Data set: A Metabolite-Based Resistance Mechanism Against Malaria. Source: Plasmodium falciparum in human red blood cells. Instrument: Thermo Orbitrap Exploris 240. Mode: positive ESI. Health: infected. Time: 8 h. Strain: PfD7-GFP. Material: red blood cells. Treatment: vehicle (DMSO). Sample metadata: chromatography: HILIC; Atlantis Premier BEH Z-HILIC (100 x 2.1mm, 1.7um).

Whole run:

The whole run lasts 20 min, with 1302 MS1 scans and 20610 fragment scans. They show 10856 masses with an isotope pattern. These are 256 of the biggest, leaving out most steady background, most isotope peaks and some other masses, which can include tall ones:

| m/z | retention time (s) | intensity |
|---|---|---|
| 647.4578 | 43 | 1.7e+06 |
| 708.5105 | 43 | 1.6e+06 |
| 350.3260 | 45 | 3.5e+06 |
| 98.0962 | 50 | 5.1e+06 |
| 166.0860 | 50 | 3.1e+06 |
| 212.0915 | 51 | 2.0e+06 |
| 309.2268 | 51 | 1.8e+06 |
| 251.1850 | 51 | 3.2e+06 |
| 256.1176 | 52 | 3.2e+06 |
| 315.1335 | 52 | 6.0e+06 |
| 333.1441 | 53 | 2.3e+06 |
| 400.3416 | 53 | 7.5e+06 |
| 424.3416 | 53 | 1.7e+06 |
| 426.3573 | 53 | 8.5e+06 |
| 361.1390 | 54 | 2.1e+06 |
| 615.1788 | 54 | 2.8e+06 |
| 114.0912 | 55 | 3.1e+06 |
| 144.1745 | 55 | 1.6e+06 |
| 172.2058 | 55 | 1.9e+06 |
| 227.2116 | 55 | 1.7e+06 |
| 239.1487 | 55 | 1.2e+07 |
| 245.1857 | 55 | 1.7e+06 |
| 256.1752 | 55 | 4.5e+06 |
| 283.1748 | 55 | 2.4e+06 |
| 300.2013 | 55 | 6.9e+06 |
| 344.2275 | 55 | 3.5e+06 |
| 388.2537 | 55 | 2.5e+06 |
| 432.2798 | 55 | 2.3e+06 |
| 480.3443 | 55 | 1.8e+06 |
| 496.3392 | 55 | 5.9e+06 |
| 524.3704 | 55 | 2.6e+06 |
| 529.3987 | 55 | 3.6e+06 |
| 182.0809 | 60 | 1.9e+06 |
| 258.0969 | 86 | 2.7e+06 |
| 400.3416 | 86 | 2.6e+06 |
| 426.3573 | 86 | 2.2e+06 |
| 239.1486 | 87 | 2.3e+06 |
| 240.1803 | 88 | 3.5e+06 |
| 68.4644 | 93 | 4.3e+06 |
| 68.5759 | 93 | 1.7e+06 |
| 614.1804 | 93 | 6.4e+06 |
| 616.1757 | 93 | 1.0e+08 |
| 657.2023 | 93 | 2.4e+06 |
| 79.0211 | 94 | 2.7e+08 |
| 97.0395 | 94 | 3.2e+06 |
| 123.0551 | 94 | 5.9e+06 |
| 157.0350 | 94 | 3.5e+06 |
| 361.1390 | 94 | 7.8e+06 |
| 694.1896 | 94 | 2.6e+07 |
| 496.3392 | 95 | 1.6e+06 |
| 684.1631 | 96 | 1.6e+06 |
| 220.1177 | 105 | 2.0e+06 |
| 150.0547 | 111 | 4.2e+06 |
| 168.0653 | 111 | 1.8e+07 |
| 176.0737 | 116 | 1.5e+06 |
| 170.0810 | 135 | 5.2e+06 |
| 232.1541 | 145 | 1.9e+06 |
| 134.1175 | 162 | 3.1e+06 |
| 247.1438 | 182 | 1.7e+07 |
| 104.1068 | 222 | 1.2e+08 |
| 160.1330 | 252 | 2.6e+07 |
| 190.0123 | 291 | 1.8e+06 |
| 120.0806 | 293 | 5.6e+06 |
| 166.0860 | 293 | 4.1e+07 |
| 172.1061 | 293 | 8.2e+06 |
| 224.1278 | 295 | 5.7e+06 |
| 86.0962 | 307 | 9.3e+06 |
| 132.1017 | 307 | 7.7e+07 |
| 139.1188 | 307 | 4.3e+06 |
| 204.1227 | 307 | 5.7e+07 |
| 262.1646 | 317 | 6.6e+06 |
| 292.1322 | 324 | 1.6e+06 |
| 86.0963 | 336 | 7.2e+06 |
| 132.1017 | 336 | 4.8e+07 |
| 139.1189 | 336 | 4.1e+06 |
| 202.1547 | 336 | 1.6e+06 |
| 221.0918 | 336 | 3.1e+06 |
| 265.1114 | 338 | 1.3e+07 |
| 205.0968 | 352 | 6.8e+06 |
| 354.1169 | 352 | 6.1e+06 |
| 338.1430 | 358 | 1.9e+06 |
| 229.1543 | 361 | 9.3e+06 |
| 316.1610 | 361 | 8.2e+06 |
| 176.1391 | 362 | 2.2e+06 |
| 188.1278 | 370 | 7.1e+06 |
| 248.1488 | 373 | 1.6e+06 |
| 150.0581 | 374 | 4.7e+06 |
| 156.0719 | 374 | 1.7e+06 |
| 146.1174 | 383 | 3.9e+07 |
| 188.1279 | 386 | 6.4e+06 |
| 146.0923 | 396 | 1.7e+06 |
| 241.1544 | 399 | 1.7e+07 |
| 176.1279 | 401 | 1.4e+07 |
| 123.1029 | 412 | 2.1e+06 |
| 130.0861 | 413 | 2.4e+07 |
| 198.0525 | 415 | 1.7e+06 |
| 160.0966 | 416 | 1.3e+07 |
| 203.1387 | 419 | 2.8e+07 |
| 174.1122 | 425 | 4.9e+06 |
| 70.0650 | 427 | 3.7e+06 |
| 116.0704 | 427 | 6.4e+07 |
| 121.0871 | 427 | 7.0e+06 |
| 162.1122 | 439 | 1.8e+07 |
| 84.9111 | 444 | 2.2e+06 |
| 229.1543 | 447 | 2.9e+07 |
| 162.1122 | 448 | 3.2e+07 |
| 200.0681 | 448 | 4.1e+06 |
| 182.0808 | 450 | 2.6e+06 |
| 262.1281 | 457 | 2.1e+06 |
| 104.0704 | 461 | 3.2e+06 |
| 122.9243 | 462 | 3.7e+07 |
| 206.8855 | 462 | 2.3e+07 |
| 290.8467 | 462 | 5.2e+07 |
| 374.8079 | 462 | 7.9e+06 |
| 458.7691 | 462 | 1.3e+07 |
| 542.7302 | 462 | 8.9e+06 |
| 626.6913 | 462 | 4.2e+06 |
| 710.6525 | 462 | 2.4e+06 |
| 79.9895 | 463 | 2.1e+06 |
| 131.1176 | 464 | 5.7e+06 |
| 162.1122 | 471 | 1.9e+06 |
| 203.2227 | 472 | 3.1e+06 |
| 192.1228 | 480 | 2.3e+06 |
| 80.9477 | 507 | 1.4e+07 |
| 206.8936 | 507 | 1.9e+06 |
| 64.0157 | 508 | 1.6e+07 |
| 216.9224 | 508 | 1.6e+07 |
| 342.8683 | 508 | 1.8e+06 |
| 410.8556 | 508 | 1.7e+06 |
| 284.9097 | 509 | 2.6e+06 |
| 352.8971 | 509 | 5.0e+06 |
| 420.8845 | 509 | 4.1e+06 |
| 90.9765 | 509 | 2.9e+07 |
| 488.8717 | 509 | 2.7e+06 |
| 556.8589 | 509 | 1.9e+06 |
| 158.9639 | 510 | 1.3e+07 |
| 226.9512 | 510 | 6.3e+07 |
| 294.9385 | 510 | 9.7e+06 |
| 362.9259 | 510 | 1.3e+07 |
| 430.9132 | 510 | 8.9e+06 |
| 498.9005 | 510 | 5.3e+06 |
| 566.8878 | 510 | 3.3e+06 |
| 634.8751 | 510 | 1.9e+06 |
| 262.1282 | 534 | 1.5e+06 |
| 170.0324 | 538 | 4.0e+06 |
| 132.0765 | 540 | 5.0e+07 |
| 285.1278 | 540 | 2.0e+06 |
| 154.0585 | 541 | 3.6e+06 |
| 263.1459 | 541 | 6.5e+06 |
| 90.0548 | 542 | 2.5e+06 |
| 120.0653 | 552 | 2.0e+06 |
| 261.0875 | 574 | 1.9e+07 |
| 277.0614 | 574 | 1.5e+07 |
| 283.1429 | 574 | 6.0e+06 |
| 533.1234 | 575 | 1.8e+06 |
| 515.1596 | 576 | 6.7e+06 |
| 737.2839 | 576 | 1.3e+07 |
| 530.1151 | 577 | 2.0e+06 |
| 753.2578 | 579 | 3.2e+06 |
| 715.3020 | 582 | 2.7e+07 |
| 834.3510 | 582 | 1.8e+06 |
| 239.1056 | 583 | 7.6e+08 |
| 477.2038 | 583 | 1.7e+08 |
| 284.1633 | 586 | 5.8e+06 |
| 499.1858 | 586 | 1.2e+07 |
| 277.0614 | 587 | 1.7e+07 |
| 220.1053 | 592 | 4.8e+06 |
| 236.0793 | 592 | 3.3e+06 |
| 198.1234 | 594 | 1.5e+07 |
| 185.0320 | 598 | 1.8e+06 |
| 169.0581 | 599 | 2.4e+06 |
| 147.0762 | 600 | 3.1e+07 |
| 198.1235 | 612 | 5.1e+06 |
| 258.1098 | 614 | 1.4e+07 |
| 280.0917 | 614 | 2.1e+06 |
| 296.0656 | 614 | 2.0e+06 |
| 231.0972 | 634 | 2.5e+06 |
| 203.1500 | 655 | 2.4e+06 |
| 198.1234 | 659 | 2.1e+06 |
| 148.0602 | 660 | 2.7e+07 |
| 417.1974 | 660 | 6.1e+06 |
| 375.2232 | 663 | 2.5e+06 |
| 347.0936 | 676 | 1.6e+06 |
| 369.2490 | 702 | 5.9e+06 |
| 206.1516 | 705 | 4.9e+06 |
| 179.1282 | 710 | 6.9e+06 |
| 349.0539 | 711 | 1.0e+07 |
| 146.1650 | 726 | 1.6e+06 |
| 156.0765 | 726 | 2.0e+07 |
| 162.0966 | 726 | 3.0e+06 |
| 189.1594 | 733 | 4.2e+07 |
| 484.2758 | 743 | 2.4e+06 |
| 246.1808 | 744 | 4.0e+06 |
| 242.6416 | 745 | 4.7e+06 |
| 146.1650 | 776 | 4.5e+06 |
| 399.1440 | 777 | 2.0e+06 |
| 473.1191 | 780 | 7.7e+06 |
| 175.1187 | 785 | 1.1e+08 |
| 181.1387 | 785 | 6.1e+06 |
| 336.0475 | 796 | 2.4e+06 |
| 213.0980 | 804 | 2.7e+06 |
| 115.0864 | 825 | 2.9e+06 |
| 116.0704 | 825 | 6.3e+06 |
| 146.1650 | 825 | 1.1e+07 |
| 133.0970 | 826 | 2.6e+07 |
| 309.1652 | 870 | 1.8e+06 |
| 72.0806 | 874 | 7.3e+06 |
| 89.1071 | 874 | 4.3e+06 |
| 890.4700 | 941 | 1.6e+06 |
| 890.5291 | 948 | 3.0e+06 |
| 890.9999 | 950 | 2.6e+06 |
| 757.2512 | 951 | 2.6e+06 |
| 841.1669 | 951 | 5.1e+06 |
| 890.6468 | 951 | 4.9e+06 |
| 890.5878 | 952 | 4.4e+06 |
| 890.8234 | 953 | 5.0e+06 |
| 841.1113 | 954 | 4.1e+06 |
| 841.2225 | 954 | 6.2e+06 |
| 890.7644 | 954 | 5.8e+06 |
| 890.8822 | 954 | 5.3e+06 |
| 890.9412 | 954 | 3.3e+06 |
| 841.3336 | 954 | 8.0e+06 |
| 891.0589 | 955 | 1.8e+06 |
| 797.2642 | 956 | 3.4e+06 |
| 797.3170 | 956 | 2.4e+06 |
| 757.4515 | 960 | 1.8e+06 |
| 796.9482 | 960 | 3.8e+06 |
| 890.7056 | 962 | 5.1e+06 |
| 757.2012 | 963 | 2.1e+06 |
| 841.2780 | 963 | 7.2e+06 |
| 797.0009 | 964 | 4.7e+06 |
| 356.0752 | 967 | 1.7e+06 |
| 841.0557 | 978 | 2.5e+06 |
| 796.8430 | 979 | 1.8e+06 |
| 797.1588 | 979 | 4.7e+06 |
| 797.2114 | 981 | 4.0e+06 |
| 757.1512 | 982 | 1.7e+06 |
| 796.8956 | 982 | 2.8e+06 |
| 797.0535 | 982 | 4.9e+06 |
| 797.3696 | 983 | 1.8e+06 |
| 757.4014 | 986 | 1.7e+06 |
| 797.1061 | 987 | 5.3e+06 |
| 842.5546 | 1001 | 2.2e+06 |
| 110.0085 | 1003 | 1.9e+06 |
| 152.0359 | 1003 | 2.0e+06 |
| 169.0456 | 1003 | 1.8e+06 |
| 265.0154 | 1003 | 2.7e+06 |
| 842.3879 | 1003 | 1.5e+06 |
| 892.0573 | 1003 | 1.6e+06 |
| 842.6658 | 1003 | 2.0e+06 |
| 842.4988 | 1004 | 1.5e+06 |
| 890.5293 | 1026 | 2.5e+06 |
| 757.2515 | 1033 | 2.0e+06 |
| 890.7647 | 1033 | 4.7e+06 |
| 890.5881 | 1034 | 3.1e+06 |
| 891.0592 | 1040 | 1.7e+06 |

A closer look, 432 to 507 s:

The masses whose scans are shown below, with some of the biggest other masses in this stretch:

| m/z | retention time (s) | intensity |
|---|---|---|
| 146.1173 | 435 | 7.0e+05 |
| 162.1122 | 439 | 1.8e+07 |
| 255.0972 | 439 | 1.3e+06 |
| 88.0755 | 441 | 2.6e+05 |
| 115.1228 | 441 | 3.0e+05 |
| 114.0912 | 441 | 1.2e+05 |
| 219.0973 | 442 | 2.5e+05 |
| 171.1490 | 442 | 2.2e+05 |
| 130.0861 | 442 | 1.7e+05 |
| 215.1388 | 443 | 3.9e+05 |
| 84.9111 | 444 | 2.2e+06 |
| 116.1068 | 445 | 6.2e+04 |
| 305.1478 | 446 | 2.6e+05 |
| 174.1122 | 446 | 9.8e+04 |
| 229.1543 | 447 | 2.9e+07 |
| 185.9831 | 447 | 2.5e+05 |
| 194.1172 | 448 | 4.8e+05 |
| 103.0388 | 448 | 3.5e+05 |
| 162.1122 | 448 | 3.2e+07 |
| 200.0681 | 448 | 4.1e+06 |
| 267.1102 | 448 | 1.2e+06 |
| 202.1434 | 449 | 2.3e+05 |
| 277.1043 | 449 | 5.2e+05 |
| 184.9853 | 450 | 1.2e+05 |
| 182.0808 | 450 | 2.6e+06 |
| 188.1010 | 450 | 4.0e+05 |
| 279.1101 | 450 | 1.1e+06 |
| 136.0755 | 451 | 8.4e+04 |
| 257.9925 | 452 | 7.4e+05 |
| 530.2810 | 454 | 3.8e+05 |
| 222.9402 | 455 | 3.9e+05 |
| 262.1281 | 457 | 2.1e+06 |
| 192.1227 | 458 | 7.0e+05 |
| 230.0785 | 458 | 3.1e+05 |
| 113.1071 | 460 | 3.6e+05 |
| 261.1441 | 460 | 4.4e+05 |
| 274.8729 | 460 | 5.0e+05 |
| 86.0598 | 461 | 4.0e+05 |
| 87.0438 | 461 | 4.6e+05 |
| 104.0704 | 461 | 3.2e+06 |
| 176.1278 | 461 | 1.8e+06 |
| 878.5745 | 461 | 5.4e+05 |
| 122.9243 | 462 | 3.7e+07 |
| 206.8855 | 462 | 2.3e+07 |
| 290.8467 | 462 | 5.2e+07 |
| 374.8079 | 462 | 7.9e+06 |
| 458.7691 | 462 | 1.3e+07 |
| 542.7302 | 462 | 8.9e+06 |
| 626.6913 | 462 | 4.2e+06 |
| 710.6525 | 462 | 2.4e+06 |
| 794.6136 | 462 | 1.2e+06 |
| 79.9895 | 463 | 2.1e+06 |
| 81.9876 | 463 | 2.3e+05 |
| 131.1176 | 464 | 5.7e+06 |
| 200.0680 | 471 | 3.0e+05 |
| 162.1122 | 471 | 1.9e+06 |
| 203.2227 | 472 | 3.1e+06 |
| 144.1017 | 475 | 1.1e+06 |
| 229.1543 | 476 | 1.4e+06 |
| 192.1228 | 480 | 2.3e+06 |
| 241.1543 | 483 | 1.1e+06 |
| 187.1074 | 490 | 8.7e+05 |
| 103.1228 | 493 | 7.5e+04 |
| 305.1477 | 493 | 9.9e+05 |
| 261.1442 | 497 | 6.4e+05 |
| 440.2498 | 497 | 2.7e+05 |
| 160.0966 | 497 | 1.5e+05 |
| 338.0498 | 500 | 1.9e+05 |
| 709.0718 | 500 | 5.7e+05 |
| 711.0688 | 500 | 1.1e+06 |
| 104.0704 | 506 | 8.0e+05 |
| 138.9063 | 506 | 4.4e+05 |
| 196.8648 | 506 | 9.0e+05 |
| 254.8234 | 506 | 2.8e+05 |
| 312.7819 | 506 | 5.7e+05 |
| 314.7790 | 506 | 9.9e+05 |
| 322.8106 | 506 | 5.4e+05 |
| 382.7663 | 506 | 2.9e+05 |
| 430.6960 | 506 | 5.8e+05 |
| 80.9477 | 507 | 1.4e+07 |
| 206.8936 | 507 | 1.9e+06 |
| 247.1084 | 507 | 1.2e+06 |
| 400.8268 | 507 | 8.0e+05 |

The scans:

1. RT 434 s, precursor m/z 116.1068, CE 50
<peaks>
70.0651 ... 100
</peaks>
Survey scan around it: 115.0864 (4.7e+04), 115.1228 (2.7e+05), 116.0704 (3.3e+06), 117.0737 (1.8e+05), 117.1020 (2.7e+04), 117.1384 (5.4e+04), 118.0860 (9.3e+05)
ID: The ion is C6H14NO+. (p = 1.00) The spectrum may be mixed.
Peaks:
70.0651 C4H8N+

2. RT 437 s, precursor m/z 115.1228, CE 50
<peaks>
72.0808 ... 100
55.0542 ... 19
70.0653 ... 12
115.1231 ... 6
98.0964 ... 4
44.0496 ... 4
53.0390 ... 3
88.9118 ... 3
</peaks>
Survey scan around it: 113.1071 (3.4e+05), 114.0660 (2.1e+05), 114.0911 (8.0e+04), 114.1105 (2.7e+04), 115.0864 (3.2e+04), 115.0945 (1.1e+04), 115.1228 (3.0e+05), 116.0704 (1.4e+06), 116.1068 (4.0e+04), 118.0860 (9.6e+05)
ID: Ion C6H15N2+, likely [M+H]+ of C6H14N2; structure open. (p = 0.74).
Structure candidates for C6H14N2 [M+H]+, most likely first:
2,4,5-trimethylimidazolidine, CC1NC(C)C(C)N1, p=5%
2-methyl-1,3-diazepane, CC1NCCCCN1, p=4%
N'-ethenylbutane-1,4-diamine, C=CNCCCCN, p=4%
2-(aziridin-1-yl)-2-methylpropan-1-amine, CC(C)(CN)N1CC1, p=3%
other, p=84%
Peaks:
55.0542 C4H7+
70.0653 C4H8N+
72.0808 C4H10N+
98.0964 C6H12N+
115.1231 C6H15N2+ (precursor)

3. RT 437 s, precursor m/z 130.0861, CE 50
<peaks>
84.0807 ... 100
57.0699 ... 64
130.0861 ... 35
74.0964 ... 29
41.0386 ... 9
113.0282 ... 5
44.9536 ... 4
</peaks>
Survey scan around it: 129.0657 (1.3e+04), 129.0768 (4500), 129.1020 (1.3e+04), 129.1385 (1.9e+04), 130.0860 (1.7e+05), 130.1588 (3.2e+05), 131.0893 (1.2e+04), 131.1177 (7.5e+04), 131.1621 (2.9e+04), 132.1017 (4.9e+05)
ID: Ion C6H12NO2+, likely [M+H]+ of C6H11NO2; structure open. (p = 0.96).
Structure candidates for C6H11NO2 [M+H]+, most likely first:
Pipecolic acid, O=C(O)C1CCCCN1, p=21%
2-imino-4-methylpentanoic acid, CC(C)CC(=N)C(=O)O, p=3%
other, p=76%
Peaks:
41.0386 C3H5+
57.0699 C4H9+
74.0964 C4H12N+
84.0807 C5H10N+
130.0861 C6H12NO2+ (precursor)

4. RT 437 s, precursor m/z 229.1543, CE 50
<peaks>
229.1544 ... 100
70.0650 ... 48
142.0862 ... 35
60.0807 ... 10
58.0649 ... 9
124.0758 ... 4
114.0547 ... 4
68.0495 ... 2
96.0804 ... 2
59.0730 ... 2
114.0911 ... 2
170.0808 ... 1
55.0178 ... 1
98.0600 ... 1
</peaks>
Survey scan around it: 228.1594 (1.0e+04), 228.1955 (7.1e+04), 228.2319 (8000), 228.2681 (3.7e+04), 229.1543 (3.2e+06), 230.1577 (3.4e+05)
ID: The ion is C11H21N2O3+. (p = 0.99).
Peaks:
58.0649 C3H8N+
60.0807 C3H10N+
70.0650 C4H8N+
114.0547 C5H8NO2+
124.0758 C7H10NO+
142.0862 C7H12NO2+
229.1544 C11H21N2O3+ (precursor)

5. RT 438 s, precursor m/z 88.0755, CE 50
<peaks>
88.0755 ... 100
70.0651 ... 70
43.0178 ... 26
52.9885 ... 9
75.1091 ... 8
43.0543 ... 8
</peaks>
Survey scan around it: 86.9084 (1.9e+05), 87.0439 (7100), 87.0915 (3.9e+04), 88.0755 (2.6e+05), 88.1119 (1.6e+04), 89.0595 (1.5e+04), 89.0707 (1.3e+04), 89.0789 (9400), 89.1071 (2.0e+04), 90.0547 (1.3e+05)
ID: The ion is C4H10NO+. (p = 1.00).
Peaks:
43.0178 C2H3O+
43.0543 C3H7+
70.0651 C4H8N+
88.0755 C4H10NO+ (precursor)

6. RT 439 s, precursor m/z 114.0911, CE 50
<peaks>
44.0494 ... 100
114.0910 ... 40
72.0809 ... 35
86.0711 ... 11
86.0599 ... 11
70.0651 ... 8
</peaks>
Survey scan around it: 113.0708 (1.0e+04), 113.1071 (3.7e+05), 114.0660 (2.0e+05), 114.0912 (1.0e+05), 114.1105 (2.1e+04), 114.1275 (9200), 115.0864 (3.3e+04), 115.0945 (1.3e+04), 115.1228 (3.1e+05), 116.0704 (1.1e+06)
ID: The ion is C6H12NO+. (p = 0.97).
Peaks:
44.0494 C2H6N+
70.0651 C4H8N+
72.0809 C4H10N+
86.0599 C4H8NO+
114.0910 C6H12NO+ (precursor)

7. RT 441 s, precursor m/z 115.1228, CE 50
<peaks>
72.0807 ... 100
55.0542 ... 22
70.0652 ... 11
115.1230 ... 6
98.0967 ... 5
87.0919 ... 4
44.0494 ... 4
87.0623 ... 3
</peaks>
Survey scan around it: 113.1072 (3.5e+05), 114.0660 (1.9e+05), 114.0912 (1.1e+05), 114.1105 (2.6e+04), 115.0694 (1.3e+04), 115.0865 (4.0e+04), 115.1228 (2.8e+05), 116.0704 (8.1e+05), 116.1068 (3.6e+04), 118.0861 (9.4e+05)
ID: Ion C6H15N2+, likely [M+H]+ of C6H14N2; structure open. (p = 0.74).
Structure candidates for C6H14N2 [M+H]+, most likely first:
2,4,5-trimethylimidazolidine, CC1NC(C)C(C)N1, p=5%
2-methyl-1,3-diazepane, CC1NCCCCN1, p=4%
N'-ethenylbutane-1,4-diamine, C=CNCCCCN, p=4%
2-(aziridin-1-yl)-2-methylpropan-1-amine, CC(C)(CN)N1CC1, p=3%
other, p=84%
Peaks:
55.0542 C4H7+
70.0652 C4H8N+
72.0807 C4H10N+
98.0967 C6H12N+
115.1230 C6H15N2+ (precursor)

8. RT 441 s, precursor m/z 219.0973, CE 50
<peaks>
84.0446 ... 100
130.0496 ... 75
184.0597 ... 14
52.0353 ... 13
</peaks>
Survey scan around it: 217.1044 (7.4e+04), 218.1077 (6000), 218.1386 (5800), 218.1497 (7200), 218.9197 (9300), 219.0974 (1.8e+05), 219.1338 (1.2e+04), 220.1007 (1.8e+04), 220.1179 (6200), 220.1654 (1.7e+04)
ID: The ion is C8H15N2O5+. (p = 1.00). Class: Carboxylic acids and derivatives.
Structure candidates for C8H14N2O5 [M+H]+, most likely first:
Alanine glutamate, CC(N)C(=O)NC(CCC(=O)O)C(=O)O, p=15%
CC(NC(=O)CCC(N)C(=O)O)C(=O)O, p=6%
other, p=79%
Peaks:
84.0446 C4H6NO+
130.0496 C5H8NO3+
184.0597 C8H10NO4+

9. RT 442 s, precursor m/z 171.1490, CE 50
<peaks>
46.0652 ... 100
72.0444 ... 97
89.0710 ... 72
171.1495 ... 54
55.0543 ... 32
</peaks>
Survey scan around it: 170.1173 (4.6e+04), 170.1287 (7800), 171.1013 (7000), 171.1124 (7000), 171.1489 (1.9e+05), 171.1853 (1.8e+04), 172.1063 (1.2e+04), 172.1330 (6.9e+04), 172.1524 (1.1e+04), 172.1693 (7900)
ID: 3-Cyclohexyl-1,1-dimethylurea, CN(C)C(=O)NC1CCCCC1; C9H18N2O, [M+H]+. No standard was run. (p = 0.92).
Structure candidates for C9H18N2O [M+H]+, most likely first:
3-Cyclohexyl-1,1-dimethylurea, CN(C)C(=O)NC1CCCCC1, p=92%
other, p=8%
Peaks:
46.0652 C2H8N+
55.0543 C4H7+
72.0444 C3H6NO+
89.0710 C3H9N2O+
171.1495 C9H19N2O+ (precursor)

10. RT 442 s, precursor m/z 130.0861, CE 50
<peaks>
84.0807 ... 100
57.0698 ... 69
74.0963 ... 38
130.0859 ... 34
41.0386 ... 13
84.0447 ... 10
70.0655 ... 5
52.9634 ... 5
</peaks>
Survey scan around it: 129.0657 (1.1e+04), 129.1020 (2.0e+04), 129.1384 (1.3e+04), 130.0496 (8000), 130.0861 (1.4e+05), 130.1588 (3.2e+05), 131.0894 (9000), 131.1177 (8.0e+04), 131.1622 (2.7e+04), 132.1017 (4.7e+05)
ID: Ion C6H12NO2+, likely [M+H]+ of C6H11NO2; structure open. (p = 0.97).
Peaks:
41.0386 C3H5+
57.0698 C4H9+
70.0655 C4H8N+
74.0963 C4H12N+
84.0447 C4H6NO+
84.0807 C5H10N+
130.0859 C6H12NO2+ (precursor)

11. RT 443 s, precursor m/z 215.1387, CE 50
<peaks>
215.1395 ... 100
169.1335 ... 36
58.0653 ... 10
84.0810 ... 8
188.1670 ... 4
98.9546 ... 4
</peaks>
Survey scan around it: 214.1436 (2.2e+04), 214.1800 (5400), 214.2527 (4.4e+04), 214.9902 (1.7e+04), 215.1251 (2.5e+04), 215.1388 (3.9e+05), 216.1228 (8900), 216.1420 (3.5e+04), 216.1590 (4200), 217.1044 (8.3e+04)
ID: Ion C10H19N2O3+, likely [M+H]+ of C10H18N2O3; structure open. (p = 0.85).
Peaks:
58.0653 C3H8N+
84.0810 C5H10N+
169.1335 C9H17N2O+
215.1395 C10H19N2O3+ (precursor)

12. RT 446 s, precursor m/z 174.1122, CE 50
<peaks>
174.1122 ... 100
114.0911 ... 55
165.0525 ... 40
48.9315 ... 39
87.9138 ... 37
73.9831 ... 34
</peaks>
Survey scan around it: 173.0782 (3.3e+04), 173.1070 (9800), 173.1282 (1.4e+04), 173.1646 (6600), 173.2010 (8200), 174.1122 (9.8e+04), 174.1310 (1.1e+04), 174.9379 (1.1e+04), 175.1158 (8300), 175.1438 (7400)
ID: Ion C8H16NO3+, likely [M+H]+ of C8H15NO3; structure open.

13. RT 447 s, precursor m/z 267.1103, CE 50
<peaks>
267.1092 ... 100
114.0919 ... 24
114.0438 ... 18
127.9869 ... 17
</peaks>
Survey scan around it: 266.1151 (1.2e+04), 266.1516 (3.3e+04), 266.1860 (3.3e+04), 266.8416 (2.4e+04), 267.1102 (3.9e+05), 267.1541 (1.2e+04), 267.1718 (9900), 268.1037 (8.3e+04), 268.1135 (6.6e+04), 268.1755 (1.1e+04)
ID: The ion is C11H20KN2O3+. Another ion of the same compound would help confirm this. (p = 0.97).
Peaks:
114.0919 C6H12NO+
267.1092 C11H20KN2O3+ (precursor)

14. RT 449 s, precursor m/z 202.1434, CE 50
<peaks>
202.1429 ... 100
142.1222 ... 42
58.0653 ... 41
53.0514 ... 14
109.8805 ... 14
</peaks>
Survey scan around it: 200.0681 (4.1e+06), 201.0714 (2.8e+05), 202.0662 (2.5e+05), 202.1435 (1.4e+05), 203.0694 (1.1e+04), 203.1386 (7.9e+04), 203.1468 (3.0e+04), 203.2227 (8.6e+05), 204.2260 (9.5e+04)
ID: The ion is C10H20NO3+. (p = 0.98).
Peaks:
58.0653 C3H8N+
142.1222 C8H16NO+
202.1429 C10H20NO3+ (precursor)

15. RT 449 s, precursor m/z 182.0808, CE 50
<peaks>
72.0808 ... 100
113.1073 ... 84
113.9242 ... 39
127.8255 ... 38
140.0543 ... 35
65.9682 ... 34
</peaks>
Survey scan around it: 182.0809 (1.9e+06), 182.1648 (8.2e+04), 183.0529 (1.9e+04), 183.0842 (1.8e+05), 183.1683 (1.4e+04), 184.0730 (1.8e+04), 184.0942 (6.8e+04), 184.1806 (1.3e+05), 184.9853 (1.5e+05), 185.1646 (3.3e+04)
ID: Tentative composition C9H12NO3+. Much of the strong signal is not assigned to this ion.

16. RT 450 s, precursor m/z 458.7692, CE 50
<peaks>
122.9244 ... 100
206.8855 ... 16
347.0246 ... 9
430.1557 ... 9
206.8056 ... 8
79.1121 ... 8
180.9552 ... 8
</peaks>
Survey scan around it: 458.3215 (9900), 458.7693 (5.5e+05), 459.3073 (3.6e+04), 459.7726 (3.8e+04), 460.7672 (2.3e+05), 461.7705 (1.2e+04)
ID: Reads as inorganic or metal-containing ion. (p = 0.65)

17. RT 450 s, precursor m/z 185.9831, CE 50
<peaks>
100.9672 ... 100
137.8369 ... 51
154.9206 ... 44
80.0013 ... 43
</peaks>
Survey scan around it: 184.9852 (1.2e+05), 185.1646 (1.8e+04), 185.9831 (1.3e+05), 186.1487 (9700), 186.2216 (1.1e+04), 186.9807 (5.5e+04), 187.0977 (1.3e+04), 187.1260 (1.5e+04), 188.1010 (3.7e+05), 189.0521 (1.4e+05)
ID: Reads as inorganic or metal-containing ion. (p = 0.65)

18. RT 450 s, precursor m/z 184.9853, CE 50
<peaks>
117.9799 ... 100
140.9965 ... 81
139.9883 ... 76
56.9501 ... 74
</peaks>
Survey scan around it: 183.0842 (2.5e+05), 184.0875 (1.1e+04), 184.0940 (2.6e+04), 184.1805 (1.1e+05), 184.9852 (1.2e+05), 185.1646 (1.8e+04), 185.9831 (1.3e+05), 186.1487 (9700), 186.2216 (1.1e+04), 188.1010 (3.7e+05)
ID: Reads as inorganic or metal-containing ion. This scan alone may not settle the call. (p = 0.78)

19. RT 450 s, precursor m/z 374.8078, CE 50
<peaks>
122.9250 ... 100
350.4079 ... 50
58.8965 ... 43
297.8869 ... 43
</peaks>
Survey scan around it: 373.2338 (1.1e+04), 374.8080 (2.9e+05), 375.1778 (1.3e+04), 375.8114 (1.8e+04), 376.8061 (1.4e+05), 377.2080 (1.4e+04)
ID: Reads as inorganic or metal-containing ion. (p = 0.65)

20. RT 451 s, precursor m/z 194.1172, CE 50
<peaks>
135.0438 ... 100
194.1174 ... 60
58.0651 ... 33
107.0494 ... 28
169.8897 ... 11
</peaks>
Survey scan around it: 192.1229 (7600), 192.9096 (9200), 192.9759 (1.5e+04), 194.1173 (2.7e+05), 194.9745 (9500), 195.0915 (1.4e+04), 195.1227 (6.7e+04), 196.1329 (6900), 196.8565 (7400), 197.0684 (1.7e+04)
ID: Tentatively (4-carboxyphenyl)methyl-trimethylazanium, C[N+](C)(C)Cc1ccc(C(=O)O)cc1 (C11H16NO2, [M]+). (p = 0.57).
Structure candidates for C11H16NO2 [M]+, most likely first:
(4-carboxyphenyl)methyl-trimethylazanium, C[N+](C)(C)Cc1ccc(C(=O)O)cc1, p=57%
(3-carboxyphenyl)methyl-trimethylazanium, C[N+](C)(C)Cc1cccc(C(=O)O)c1, p=6%
other, p=37%
Peaks:
58.0651 C3H8N+
107.0494 C7H7O+
135.0438 C8H7O2+
194.1174 C11H16NO2+ (precursor)

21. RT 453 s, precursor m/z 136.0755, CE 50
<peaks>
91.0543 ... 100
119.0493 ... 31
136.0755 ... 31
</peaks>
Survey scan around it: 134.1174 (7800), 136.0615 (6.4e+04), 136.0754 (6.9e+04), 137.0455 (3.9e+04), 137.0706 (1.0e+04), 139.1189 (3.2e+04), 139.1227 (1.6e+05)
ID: The ion is C8H10NO+. May be an in-source fragment. (p = 1.00).
Peaks:
91.0543 C7H7+
119.0493 C8H7O+
136.0755 C8H10NO+ (precursor)

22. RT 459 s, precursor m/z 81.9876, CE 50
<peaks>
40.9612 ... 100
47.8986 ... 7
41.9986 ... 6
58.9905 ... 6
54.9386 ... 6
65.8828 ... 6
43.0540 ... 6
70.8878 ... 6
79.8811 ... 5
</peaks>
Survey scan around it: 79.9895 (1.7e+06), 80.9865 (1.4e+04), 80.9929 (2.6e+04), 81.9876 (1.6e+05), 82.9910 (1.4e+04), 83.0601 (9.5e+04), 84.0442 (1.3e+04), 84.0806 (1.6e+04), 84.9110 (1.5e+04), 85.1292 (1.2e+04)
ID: Reads as inorganic or metal-containing ion. (p = 0.65)

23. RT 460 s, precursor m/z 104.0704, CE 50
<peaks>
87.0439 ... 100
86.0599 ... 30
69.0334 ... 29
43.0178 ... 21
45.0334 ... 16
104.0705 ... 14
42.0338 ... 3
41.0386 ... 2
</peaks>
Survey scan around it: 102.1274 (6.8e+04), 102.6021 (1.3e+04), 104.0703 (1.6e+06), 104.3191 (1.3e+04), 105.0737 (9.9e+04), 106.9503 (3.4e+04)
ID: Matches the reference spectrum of gamma-Aminobutyric acid. Formula C4H9NO2, ion [M+H]+, structure NCCCC(=O)O.
Peaks:
41.0386 C3H5+
43.0178 C2H3O+
45.0334 C2H5O+
69.0334 C4H5O+
86.0599 C4H8NO+
87.0439 C4H7O2+
104.0705 C4H10NO2+ (precursor)

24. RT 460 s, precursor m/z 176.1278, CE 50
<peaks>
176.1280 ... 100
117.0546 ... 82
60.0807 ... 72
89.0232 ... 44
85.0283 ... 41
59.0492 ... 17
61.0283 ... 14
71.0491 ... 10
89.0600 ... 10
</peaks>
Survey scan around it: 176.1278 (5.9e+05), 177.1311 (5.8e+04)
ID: The ion is C8H18NO3+. (p = 1.00).
Peaks:
59.0492 C3H7O+
60.0807 C3H10N+
61.0283 C2H5O2+
71.0491 C4H7O+
85.0283 C4H5O2+
89.0232 C3H5O3+
89.0600 C4H9O2+
117.0546 C5H9O3+
176.1280 C8H18NO3+ (precursor)

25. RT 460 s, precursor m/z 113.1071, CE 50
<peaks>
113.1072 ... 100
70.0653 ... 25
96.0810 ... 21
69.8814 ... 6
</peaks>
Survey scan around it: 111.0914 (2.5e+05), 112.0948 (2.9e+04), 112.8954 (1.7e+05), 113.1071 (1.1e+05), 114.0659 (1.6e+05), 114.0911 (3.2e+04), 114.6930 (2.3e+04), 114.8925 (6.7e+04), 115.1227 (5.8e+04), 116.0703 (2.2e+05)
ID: The ion is C6H13N2+. (p = 1.00).
Peaks:
70.0653 C4H8N+
96.0810 C6H10N+
113.1072 C6H13N2+ (precursor)

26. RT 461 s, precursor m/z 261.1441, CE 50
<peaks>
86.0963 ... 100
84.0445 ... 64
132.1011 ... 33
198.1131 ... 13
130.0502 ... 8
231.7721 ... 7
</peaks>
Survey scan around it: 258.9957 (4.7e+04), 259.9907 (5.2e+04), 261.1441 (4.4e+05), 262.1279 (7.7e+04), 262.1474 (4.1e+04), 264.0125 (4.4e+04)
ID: gamma-Glutamylleucine, C11H20N2O5, [M+H]+, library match (level 2). SMILES CC(C)CC(NC(=O)CCC(N)C(=O)O)C(=O)O Regioisomers cannot be ruled out by MS2.
Peaks:
84.0445 C4H6NO+
86.0963 C5H12N+
130.0502 C5H8NO3+
132.1011 C6H14NO2+
198.1131 C10H16NO3+

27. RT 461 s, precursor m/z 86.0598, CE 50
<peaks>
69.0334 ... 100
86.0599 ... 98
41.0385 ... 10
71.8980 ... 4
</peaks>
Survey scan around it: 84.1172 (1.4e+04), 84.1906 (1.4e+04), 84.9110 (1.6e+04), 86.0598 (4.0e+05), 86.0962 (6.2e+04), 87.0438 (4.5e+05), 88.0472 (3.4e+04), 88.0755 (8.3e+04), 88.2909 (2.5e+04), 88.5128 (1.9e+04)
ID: Appears at about the same time as scan 23, and the two masses fit one molecule, C4H9NO2, as [M+H]+ there and [M+H-H2O]+ here. So this ion is probably C4H8NO+.
Peaks:
41.0385 C3H5+
69.0334 C4H5O+
86.0599 C4H8NO+ (precursor)

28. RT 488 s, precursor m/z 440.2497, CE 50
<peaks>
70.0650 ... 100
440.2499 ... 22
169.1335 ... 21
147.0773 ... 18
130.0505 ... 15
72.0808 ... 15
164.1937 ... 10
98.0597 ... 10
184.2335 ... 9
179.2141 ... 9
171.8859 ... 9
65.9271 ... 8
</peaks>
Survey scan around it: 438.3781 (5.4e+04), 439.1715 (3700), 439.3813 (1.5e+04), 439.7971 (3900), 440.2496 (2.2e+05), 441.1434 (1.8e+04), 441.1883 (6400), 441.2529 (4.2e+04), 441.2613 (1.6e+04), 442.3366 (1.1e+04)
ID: Ion C20H34N5O6+, likely [M+H]+ of C20H33N5O6; structure open. (p = 0.97).
Structure candidates for C20H33N5O6 [M+H]+, most likely first:
CC(C)C(N)C(=O)N1CCCC1C(=O)N1CCCC1C(=O)NC(CCC(N)=O)C(=O)O (in silico), p=8%
CC(C)C(NC(=O)C1CCCN1C(=O)C1CCCN1)C(=O)NC(CCC(N)=O)C(=O)O (in silico), p=6%
other, p=86%
Peaks:
70.0650 C4H8N+
72.0808 C4H10N+
98.0597 C5H8NO+
130.0505 C5H8NO3+
147.0773 C5H11N2O3+
169.1335 C9H17N2O+
440.2499 C20H34N5O6+ (precursor)

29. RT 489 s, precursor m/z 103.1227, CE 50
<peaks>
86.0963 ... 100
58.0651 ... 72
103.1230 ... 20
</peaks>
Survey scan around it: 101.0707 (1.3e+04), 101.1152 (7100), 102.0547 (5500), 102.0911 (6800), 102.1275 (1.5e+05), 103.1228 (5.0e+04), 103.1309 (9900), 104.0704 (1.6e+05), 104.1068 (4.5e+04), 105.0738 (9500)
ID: Ion C5H15N2+, likely [M+H]+ of C5H14N2; structure open. (p = 0.99). Class: Organonitrogen compounds.
Structure candidates for C5H14N2 [M+H]+, most likely first:
Dimethylaminopropylamine, CN(C)CCCN, p=33%
N'-ethylpropane-1,3-diamine, CCNCCCN, p=4%
other, p=63%
Peaks:
58.0651 C3H8N+
86.0963 C5H12N+
103.1230 C5H15N2+ (precursor)

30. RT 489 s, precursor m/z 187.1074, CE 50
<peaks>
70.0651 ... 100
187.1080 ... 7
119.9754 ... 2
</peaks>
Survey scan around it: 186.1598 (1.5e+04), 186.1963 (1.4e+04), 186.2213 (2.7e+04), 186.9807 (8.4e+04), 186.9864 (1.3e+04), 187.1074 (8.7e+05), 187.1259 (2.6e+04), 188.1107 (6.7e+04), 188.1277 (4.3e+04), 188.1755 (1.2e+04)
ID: Ion C8H15N2O3+, likely [M+H]+ of C8H14N2O3; structure open. (p = 0.96).
Structure candidates for C8H14N2O3 [M+H]+, most likely first:
H-pro-ala-oh, CC(NC(=O)C1CCCN1)C(=O)O, p=31%
Alanyl-proline, CC(N)C(=O)N1CCCC1C(=O)O, p=4%
other, p=65%
Peaks:
70.0651 C4H8N+
187.1080 C8H15N2O3+ (precursor)

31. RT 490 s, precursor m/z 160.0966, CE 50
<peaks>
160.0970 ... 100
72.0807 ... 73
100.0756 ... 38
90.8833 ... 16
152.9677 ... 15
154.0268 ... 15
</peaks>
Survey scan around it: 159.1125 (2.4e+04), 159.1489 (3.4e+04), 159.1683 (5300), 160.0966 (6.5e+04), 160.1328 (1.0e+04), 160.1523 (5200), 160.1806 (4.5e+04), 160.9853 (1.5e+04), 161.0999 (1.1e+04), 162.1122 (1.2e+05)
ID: The ion is C7H14NO3+. (p = 0.99).
Peaks:
72.0807 C4H10N+
100.0756 C5H10NO+
160.0970 C7H14NO3+ (precursor)

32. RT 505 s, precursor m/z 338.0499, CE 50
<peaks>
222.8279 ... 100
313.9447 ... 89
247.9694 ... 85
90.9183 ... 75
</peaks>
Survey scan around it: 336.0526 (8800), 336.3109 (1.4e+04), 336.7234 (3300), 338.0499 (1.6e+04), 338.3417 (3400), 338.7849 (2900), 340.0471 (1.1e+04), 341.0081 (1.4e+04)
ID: Reads as inorganic or metal-containing ion. (p = 0.65)

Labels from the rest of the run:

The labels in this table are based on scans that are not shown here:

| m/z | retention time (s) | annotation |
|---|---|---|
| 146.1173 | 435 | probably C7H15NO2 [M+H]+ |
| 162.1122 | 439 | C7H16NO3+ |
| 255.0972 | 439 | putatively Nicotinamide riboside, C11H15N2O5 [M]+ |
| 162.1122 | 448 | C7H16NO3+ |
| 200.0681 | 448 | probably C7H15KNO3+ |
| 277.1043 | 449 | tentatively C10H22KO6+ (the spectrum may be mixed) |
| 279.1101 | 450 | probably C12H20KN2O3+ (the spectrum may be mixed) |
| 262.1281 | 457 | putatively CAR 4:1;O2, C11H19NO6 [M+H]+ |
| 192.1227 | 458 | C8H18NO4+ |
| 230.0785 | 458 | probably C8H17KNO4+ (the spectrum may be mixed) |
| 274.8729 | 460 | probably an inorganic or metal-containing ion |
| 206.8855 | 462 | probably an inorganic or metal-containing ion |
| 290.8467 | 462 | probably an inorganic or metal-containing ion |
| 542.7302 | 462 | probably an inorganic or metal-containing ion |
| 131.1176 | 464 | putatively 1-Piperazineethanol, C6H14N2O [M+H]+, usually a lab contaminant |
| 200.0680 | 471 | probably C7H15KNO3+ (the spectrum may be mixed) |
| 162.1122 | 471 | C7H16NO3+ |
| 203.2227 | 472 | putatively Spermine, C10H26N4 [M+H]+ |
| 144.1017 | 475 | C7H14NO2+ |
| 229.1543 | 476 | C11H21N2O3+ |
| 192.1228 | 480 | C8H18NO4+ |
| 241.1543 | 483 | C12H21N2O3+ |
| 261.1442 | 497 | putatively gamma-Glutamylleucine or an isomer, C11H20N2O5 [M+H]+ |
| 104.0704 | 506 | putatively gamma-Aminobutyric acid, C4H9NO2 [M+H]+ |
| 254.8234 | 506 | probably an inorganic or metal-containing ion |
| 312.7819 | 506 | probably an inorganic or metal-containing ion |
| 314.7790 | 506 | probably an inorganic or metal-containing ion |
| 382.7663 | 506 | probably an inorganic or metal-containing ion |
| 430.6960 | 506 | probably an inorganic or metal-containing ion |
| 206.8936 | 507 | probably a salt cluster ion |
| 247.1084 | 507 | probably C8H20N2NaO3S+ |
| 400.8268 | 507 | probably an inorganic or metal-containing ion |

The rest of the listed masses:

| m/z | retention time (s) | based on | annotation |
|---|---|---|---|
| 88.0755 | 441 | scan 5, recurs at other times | C4H10NO+ (perhaps background, or a peak's tail) |
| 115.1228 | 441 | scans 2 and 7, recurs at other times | probably C6H14N2 [M+H]+ (perhaps background, or a peak's tail) |
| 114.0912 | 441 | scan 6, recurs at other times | C6H12NO+ (perhaps background, or a peak's tail) |
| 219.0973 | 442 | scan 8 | C8H15N2O5+ |
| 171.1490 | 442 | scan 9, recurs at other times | 3-Cyclohexyl-1,1-dimethylurea, C9H18N2O [M+H]+ (perhaps background, or a peak's tail) |
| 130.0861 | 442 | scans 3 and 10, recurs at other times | probably C6H11NO2 [M+H]+ (perhaps background, or a peak's tail) |
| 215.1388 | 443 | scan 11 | probably C10H18N2O3 [M+H]+ |
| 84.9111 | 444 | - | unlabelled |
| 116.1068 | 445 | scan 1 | C6H14NO+ (the spectrum may be mixed) |
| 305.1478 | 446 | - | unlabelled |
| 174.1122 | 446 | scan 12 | probably C8H15NO3 [M+H]+ |
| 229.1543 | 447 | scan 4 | C11H21N2O3+ |
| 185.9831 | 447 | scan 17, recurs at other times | probably an inorganic or metal-containing ion (perhaps background, or a peak's tail) |
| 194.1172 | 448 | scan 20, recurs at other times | tentatively (4-carboxyphenyl)methyl-trimethylazanium, C11H16NO2 [M]+, usually a lab contaminant (perhaps background, or a peak's tail) |
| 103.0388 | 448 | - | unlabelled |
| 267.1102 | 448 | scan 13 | probably C11H20KN2O3+ |
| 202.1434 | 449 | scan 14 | C10H20NO3+ |
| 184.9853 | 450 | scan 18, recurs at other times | probably an inorganic or metal-containing ion (perhaps background, or a peak's tail) |
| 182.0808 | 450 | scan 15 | tentatively C9H12NO3+ (the spectrum may be mixed) |
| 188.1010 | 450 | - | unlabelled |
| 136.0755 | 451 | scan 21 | C8H10NO+ |
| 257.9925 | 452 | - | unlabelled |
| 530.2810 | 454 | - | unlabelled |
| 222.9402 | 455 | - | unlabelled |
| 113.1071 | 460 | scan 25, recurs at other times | C6H13N2+ (perhaps background, or a peak's tail) |
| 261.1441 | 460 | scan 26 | putatively gamma-Glutamylleucine or an isomer, C11H20N2O5 [M+H]+ |
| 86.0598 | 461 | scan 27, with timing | probably [M+H-H2O]+ of the molecule that gives 104.0704 (putatively gamma-Aminobutyric acid) |
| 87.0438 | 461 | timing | probably [M+H-NH3]+ of the molecule that gives 104.0704 (putatively gamma-Aminobutyric acid) |
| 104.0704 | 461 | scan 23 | putatively gamma-Aminobutyric acid, C4H9NO2 [M+H]+ |
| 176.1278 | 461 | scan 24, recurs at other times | C8H18NO3+ (perhaps background, or a peak's tail) |
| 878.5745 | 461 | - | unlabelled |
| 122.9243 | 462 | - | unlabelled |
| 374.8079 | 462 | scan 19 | probably an inorganic or metal-containing ion |
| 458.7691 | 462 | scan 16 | probably an inorganic or metal-containing ion |
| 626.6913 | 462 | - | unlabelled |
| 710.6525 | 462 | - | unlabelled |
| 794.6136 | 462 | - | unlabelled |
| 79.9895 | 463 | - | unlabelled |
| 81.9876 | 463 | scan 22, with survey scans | probably an isotope peak of 79.9895 |
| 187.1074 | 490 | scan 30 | probably C8H14N2O3 [M+H]+ |
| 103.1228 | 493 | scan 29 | probably C5H14N2 [M+H]+ |
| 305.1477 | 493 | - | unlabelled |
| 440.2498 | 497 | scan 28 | probably C20H33N5O6 [M+H]+ |
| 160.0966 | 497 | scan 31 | C7H14NO3+ |
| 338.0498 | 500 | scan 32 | probably an inorganic or metal-containing ion |
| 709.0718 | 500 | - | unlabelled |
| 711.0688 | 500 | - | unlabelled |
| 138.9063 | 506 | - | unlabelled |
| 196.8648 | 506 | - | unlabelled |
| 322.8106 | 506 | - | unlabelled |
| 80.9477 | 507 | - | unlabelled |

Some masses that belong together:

- At 461 s, 3 masses probably come from one molecule, putatively gamma-Aminobutyric acid (C4H9NO2): 104.0704 [M+H]+, 86.0598 [M+H-H2O]+ and 87.0438 [M+H-NH3]+.